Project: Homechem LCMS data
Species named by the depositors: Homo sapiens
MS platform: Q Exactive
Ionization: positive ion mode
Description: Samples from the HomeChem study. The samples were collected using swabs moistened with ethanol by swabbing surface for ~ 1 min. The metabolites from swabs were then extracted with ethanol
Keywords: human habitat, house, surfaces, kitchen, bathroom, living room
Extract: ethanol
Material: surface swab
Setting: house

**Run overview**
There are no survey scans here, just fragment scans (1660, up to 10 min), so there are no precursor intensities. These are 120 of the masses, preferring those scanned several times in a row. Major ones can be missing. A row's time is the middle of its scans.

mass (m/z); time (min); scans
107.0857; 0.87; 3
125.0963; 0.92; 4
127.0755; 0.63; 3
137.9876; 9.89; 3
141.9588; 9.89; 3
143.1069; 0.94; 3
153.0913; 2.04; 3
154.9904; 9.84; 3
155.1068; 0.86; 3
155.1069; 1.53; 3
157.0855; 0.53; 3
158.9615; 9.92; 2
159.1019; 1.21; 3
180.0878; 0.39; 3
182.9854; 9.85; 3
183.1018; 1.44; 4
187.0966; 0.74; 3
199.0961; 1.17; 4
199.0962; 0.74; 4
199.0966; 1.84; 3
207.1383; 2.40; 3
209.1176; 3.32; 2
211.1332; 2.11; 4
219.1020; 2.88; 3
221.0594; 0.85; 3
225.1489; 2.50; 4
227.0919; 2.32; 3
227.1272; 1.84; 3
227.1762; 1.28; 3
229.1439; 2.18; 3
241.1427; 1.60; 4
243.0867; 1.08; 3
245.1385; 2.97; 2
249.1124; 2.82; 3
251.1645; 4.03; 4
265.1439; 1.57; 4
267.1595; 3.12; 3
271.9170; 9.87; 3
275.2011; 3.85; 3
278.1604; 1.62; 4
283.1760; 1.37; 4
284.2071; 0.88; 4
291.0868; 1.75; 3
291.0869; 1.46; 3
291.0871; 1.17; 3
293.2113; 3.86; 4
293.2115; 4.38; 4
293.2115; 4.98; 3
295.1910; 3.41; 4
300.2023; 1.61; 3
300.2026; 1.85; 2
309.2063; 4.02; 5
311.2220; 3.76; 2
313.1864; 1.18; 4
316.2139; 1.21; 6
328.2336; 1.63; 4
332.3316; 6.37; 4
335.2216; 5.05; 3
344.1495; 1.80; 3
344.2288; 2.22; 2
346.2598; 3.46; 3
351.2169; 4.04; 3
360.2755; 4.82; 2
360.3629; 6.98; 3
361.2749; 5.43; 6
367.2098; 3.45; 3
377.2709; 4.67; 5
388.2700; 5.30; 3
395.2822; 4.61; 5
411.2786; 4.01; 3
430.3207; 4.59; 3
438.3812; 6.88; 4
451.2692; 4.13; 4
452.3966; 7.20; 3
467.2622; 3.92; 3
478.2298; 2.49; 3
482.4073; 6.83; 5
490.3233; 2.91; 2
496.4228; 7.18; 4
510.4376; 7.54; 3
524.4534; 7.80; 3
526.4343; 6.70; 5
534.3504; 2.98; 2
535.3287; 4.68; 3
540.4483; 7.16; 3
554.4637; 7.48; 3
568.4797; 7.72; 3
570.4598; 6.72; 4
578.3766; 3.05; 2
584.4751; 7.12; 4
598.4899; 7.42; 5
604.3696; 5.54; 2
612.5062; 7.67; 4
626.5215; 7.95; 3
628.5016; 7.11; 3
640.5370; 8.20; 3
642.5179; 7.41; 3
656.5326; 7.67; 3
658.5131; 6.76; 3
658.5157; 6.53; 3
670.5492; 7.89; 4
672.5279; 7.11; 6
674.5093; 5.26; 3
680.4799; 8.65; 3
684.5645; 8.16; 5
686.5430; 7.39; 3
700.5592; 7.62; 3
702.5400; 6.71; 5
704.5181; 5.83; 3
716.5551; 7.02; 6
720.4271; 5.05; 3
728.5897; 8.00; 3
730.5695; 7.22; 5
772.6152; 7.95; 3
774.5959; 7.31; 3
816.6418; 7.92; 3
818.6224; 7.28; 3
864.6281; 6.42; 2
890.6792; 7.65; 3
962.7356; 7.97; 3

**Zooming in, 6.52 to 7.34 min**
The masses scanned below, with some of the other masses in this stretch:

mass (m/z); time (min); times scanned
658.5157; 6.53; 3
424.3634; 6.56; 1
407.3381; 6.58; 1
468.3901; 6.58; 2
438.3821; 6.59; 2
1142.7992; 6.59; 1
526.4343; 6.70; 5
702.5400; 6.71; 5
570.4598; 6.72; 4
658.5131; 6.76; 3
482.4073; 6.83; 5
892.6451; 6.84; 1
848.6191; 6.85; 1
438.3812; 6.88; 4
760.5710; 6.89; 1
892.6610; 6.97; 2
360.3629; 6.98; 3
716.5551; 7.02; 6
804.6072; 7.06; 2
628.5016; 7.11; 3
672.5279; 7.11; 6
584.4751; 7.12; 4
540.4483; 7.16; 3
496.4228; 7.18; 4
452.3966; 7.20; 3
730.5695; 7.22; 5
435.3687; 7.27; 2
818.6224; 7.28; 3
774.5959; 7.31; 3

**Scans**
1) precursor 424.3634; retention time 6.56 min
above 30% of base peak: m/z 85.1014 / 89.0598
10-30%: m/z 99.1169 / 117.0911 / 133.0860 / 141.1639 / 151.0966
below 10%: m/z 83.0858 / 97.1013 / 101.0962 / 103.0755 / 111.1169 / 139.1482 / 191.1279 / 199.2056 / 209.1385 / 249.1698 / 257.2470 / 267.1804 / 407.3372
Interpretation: Likely formula C22H46O6 ([M+NH4]+, ion C22H50NO6+).
Peaks:
m/z 407.3372 C22H47O6+ (loss of NH3)
m/z 267.1804 C12H27O6+ (loss of C10H23N)
m/z 209.1385 C9H21O5+
m/z 191.1279 C9H19O4+
m/z 151.0966 C6H15O4+
m/z 141.1639 C10H21+
m/z 117.0911 C6H13O2+
m/z 103.0755 C5H11O2+
m/z 99.1169 C7H15+
m/z 97.1013 C7H13+
m/z 85.1014 C6H13+
m/z 83.0858 C6H11+
Structure candidates for C22H46O6 [M+NH4]+, most likely first:
CCCCCCCCCCOCC(C)OCC(C)OCCOCCOCCO (in silico) (17%)
not listed (83%)

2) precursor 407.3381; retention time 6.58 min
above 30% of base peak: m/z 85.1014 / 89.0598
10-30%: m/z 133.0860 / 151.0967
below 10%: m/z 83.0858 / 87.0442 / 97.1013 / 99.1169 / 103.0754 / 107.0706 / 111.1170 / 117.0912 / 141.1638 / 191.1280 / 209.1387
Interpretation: Appears at about the same time as scan 1, and together they fit one molecule, C22H46O6, as [M+NH4]+ there and [M+H]+ here. Likely Laureth-5, CCCCCCCCCCCCOCCOCCOCCOCCOCCO or a close isomer (C22H46O6, [M+H]+). Class: Organooxygen compounds.
Peaks:
m/z 209.1387 C9H21O5+ (loss of C13H26O)
m/z 151.0967 C6H15O4+
m/z 141.1638 C10H21+
m/z 117.0912 C6H13O2+
m/z 99.1169 C7H15+
m/z 97.1013 C7H13+
m/z 85.1014 C6H13+
m/z 83.0858 C6H11+

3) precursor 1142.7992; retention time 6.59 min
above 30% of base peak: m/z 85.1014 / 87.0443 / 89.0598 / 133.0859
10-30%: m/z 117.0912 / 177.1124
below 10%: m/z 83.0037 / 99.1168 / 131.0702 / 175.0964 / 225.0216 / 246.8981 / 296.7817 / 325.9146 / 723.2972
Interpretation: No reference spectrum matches. No formula scored well. Small ions: 133.0859 C6H13O3+, 131.0702 C6H11O3+, 117.0912 C6H13O2+, 99.1168 C7H15+, 89.0598 C4H9O2+, 87.0443 C4H7O2+, 85.1014 C6H13+. Often a marker: 133.0859 (polyethylene glycol unit), 89.0598 (polyethylene glycol unit); isomers are possible.

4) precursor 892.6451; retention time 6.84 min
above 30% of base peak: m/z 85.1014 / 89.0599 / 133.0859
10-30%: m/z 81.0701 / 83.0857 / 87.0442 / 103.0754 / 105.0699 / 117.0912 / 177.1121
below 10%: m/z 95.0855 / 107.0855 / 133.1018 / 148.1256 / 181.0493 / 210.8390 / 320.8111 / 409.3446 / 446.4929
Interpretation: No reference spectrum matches. No formula scored well. Small ions: 133.1018 C10H13+, 133.0859 C6H13O3+, 117.0912 C6H13O2+, 107.0855 C8H11+, 105.0699 C8H9+, 103.0754 C5H11O2+, 95.0855 C7H11+, 89.0599 C4H9O2+, 87.0442 C4H7O2+, 85.1014 C6H13+, 83.0857 C6H11+, 81.0701 C6H9+. Often a marker: 133.0859 (polyethylene glycol unit), 89.0599 (polyethylene glycol unit); isomers are possible.

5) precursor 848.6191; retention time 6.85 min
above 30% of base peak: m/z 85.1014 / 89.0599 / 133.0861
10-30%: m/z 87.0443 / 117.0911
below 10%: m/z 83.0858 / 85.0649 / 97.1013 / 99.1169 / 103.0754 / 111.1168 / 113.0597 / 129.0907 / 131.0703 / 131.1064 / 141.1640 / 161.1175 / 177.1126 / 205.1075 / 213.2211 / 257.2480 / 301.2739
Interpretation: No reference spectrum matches. No formula scored well. Small ions: 133.0861 C6H13O3+, 117.0911 C6H13O2+, 99.1169 C7H15+, 97.1013 C7H13+, 89.0599 C4H9O2+, 87.0443 C4H7O2+, 85.1014 C6H13+. Often a marker: 133.0861 (polyethylene glycol unit), 89.0599 (polyethylene glycol unit); isomers are possible.

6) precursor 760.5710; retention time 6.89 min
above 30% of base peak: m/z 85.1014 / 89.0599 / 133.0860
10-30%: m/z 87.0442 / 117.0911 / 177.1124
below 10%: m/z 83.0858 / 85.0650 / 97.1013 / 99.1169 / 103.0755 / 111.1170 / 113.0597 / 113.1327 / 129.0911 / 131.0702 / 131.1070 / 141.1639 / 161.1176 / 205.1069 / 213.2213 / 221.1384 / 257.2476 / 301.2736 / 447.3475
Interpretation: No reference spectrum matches. No formula scored well. Small ions: 133.0860 C6H13O3+, 117.0911 C6H13O2+, 111.1170 C8H15+, 99.1169 C7H15+, 97.1013 C7H13+, 89.0599 C4H9O2+, 87.0442 C4H7O2+, 85.1014 C6H13+. Often a marker: 133.0860 (polyethylene glycol unit), 89.0599 (polyethylene glycol unit); isomers are possible.

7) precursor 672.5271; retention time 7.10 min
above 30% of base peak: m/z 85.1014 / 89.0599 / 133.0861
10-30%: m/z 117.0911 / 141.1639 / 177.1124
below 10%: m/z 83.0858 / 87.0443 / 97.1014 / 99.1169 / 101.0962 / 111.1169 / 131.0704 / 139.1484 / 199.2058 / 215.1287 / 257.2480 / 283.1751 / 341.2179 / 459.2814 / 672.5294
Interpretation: Likely formula C34H70O11 ([M+NH4]+, ion C34H74NO11+).
Peaks:
m/z 672.5294 precursor
m/z 459.2814 C20H43O11+
m/z 283.1751 C12H27O7+
m/z 257.2480 C16H33O2+
m/z 199.2058 C13H27O+
m/z 177.1124 C8H17O4+
m/z 141.1639 C10H21+
m/z 133.0861 C6H13O3+
m/z 117.0911 C6H13O2+
m/z 101.0962 C6H13O+
m/z 99.1169 C7H15+
m/z 97.1014 C7H13+
m/z 89.0599 C4H9O2+
m/z 87.0443 C4H7O2+
m/z 85.1014 C6H13+
m/z 83.0858 C6H11+

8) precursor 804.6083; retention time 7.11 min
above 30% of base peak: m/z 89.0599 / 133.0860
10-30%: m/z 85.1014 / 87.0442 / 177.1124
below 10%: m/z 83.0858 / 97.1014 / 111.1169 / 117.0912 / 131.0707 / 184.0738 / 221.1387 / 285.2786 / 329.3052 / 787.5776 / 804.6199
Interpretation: Likely formula C40H82O14 ([M+NH4]+, ion C40H86NO14+).
Peaks:
m/z 177.1124 C8H17O4+
m/z 133.0860 C6H13O3+
m/z 117.0912 C6H13O2+
m/z 97.1014 C7H13+
m/z 89.0599 C4H9O2+
m/z 87.0442 C4H7O2+
m/z 85.1014 C6H13+
Structure candidates for C40H82O14 [M+NH4]+, most likely first:
CCCCCCCCCCCCCCOCCOCCOCCOCCOCCOCCOCCOCCOCCOCCOCCOCCOCCO (49%)
not listed (51%)

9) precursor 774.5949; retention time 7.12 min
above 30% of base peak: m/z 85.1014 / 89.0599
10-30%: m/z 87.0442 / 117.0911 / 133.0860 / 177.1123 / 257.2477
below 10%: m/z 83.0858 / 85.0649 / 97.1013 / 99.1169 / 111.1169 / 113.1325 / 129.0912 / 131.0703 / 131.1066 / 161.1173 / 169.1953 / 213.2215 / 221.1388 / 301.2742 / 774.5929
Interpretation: Likely formula C39H80O13 ([M+NH4]+, ion C39H84NO13+). Class: Organooxygen compounds.
Peaks:
m/z 774.5929 precursor
m/z 301.2742 C18H37O3+
m/z 257.2477 C16H33O2+
m/z 177.1123 C8H17O4+
m/z 161.1173 C8H17O3+
m/z 133.0860 C6H13O3+
m/z 117.0911 C6H13O2+
m/z 111.1169 C8H15+
m/z 99.1169 C7H15+
m/z 97.1013 C7H13+
m/z 89.0599 C4H9O2+
m/z 87.0442 C4H7O2+
m/z 85.1014 C6H13+
m/z 83.0858 C6H11+
Structure candidates for C39H80O13 [M+NH4]+, most likely first:
CCCCCCCCCCCCCCCOCCOCCOCCOCCOCCOCCOCCOCCOCCOCCOCCOCCO (49%)
not listed (51%)

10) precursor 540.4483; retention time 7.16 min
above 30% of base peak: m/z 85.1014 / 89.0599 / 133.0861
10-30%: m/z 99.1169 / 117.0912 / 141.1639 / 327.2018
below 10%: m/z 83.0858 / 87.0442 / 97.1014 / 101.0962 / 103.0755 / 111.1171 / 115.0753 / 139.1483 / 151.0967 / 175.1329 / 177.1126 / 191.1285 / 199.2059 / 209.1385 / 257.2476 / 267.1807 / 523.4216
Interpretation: Likely formula C28H58O8 ([M+NH4]+, ion C28H62NO8+). Class: Organooxygen compounds.
Peaks:
m/z 327.2018 C14H31O8+
m/z 257.2476 C16H33O2+
m/z 209.1385 C9H21O5+
m/z 191.1285 C9H19O4+
m/z 151.0967 C6H15O4+
m/z 141.1639 C10H21+
m/z 117.0912 C6H13O2+
m/z 111.1171 C8H15+
m/z 103.0755 C5H11O2+
m/z 101.0962 C6H13O+
m/z 99.1169 C7H15+
m/z 97.1014 C7H13+
m/z 87.0442 C4H7O2+
m/z 85.1014 C6H13+
m/z 83.0858 C6H11+
Structure candidates for C28H58O8 [M+NH4]+, most likely first:
CCCCCCCCCCCCCCOCCOCCOCCOCCOCCOCCOCCO (52%)
not listed (48%)

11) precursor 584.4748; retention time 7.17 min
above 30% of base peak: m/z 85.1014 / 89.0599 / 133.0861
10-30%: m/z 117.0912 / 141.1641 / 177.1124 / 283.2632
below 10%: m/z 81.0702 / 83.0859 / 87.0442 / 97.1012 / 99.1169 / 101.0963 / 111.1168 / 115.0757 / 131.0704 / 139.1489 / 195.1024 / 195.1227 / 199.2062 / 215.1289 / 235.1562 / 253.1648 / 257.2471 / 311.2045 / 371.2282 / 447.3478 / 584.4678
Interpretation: Likely formula C30H62O9 ([M+NH4]+, ion C30H66NO9+). Class: Organooxygen compounds.
Peaks:
m/z 584.4678 precursor
m/z 371.2282 C16H35O9+
m/z 283.2632 C18H35O2+
m/z 215.1289 C11H19O4+
m/z 195.1227 C8H19O5+
m/z 177.1124 C8H17O4+
m/z 141.1641 C10H21+
m/z 133.0861 C6H13O3+
m/z 117.0912 C6H13O2+
m/z 99.1169 C7H15+
m/z 97.1012 C7H13+
m/z 89.0599 C4H9O2+
m/z 87.0442 C4H7O2+
m/z 85.1014 C6H13+
m/z 83.0859 C6H11+
Structure candidates for C30H62O9 [M+NH4]+, most likely first:
CCCCCCCCCCCCCCOCCOCCOCCOCCOCCOCCOCCOCCO (13%)
CCCCCCCCCCOCC(C)OCC(C)OCC(C)OCC(C)OCCOCCOCCOCCO (in silico) (9%)
not listed (78%)

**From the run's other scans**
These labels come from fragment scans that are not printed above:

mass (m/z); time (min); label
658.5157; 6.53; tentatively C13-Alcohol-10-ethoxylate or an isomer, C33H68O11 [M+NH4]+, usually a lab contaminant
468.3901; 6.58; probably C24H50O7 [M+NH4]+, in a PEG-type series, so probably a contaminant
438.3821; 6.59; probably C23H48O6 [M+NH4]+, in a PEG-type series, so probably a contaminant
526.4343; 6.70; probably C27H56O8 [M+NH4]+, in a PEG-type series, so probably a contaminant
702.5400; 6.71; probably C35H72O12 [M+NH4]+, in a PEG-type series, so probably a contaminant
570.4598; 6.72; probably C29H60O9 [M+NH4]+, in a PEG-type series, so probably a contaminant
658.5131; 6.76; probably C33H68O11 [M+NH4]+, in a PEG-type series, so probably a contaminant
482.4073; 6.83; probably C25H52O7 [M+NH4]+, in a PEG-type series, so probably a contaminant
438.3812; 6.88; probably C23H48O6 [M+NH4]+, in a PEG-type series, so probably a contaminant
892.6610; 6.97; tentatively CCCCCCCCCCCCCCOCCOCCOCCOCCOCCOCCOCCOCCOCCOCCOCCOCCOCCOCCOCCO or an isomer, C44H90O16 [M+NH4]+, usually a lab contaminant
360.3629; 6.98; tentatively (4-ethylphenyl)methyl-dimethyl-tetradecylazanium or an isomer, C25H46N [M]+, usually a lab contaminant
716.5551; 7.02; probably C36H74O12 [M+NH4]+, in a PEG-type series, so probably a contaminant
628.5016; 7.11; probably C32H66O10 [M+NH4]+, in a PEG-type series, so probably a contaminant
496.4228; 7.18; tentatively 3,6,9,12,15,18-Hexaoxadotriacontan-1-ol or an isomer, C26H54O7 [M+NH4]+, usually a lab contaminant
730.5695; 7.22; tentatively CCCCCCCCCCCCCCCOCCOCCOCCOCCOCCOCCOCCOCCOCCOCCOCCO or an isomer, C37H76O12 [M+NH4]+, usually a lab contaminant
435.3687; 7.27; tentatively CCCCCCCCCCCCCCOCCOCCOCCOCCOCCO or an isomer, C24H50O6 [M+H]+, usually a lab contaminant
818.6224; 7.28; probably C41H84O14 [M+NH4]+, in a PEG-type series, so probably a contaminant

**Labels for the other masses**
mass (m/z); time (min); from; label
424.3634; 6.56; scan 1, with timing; probably [M+NH4]+ of the molecule that gives 407.3381 (likely Laureth-5 or an isomer), usually a lab contaminant
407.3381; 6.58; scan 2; likely Laureth-5 or an isomer, C22H46O6 [M+H]+, usually a lab contaminant
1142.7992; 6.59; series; likely an ethoxylated polymer, one of a series 44.026 Da apart in neutral mass
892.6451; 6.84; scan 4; unknown
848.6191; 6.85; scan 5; unknown
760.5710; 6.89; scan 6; unknown
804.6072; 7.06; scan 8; probably C40H82O14 [M+NH4]+, in a PEG-type series, so probably a contaminant
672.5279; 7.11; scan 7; probably C34H70O11 [M+NH4]+, in a PEG-type series, so probably a contaminant
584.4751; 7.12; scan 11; probably C30H62O9 [M+NH4]+, in a PEG-type series, so probably a contaminant
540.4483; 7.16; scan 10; probably C28H58O8 [M+NH4]+, in a PEG-type series, so probably a contaminant
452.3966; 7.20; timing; probably [M+NH4]+ of the molecule that gives 435.3687 (tentatively CCCCCCCCCCCCCCOCCOCCOCCOCCOCCO or an isomer), usually a lab contaminant
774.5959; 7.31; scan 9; probably C39H80O13 [M+NH4]+, in a PEG-type series, so probably a contaminant

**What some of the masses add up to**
- At 6.58 min, 2 masses probably come from one molecule, likely Laureth-5 or an isomer (C22H46O6), usually a lab contaminant: 407.3381 [M+H]+ and 424.3634 [M+NH4]+.
- At 7.27 min, 2 masses probably come from one molecule, tentatively CCCCCCCCCCCCCCOCCOCCOCCOCCOCCO or an isomer (C24H50O6), usually a lab contaminant: 435.3687 [M+H]+ and 452.3966 [M+NH4]+.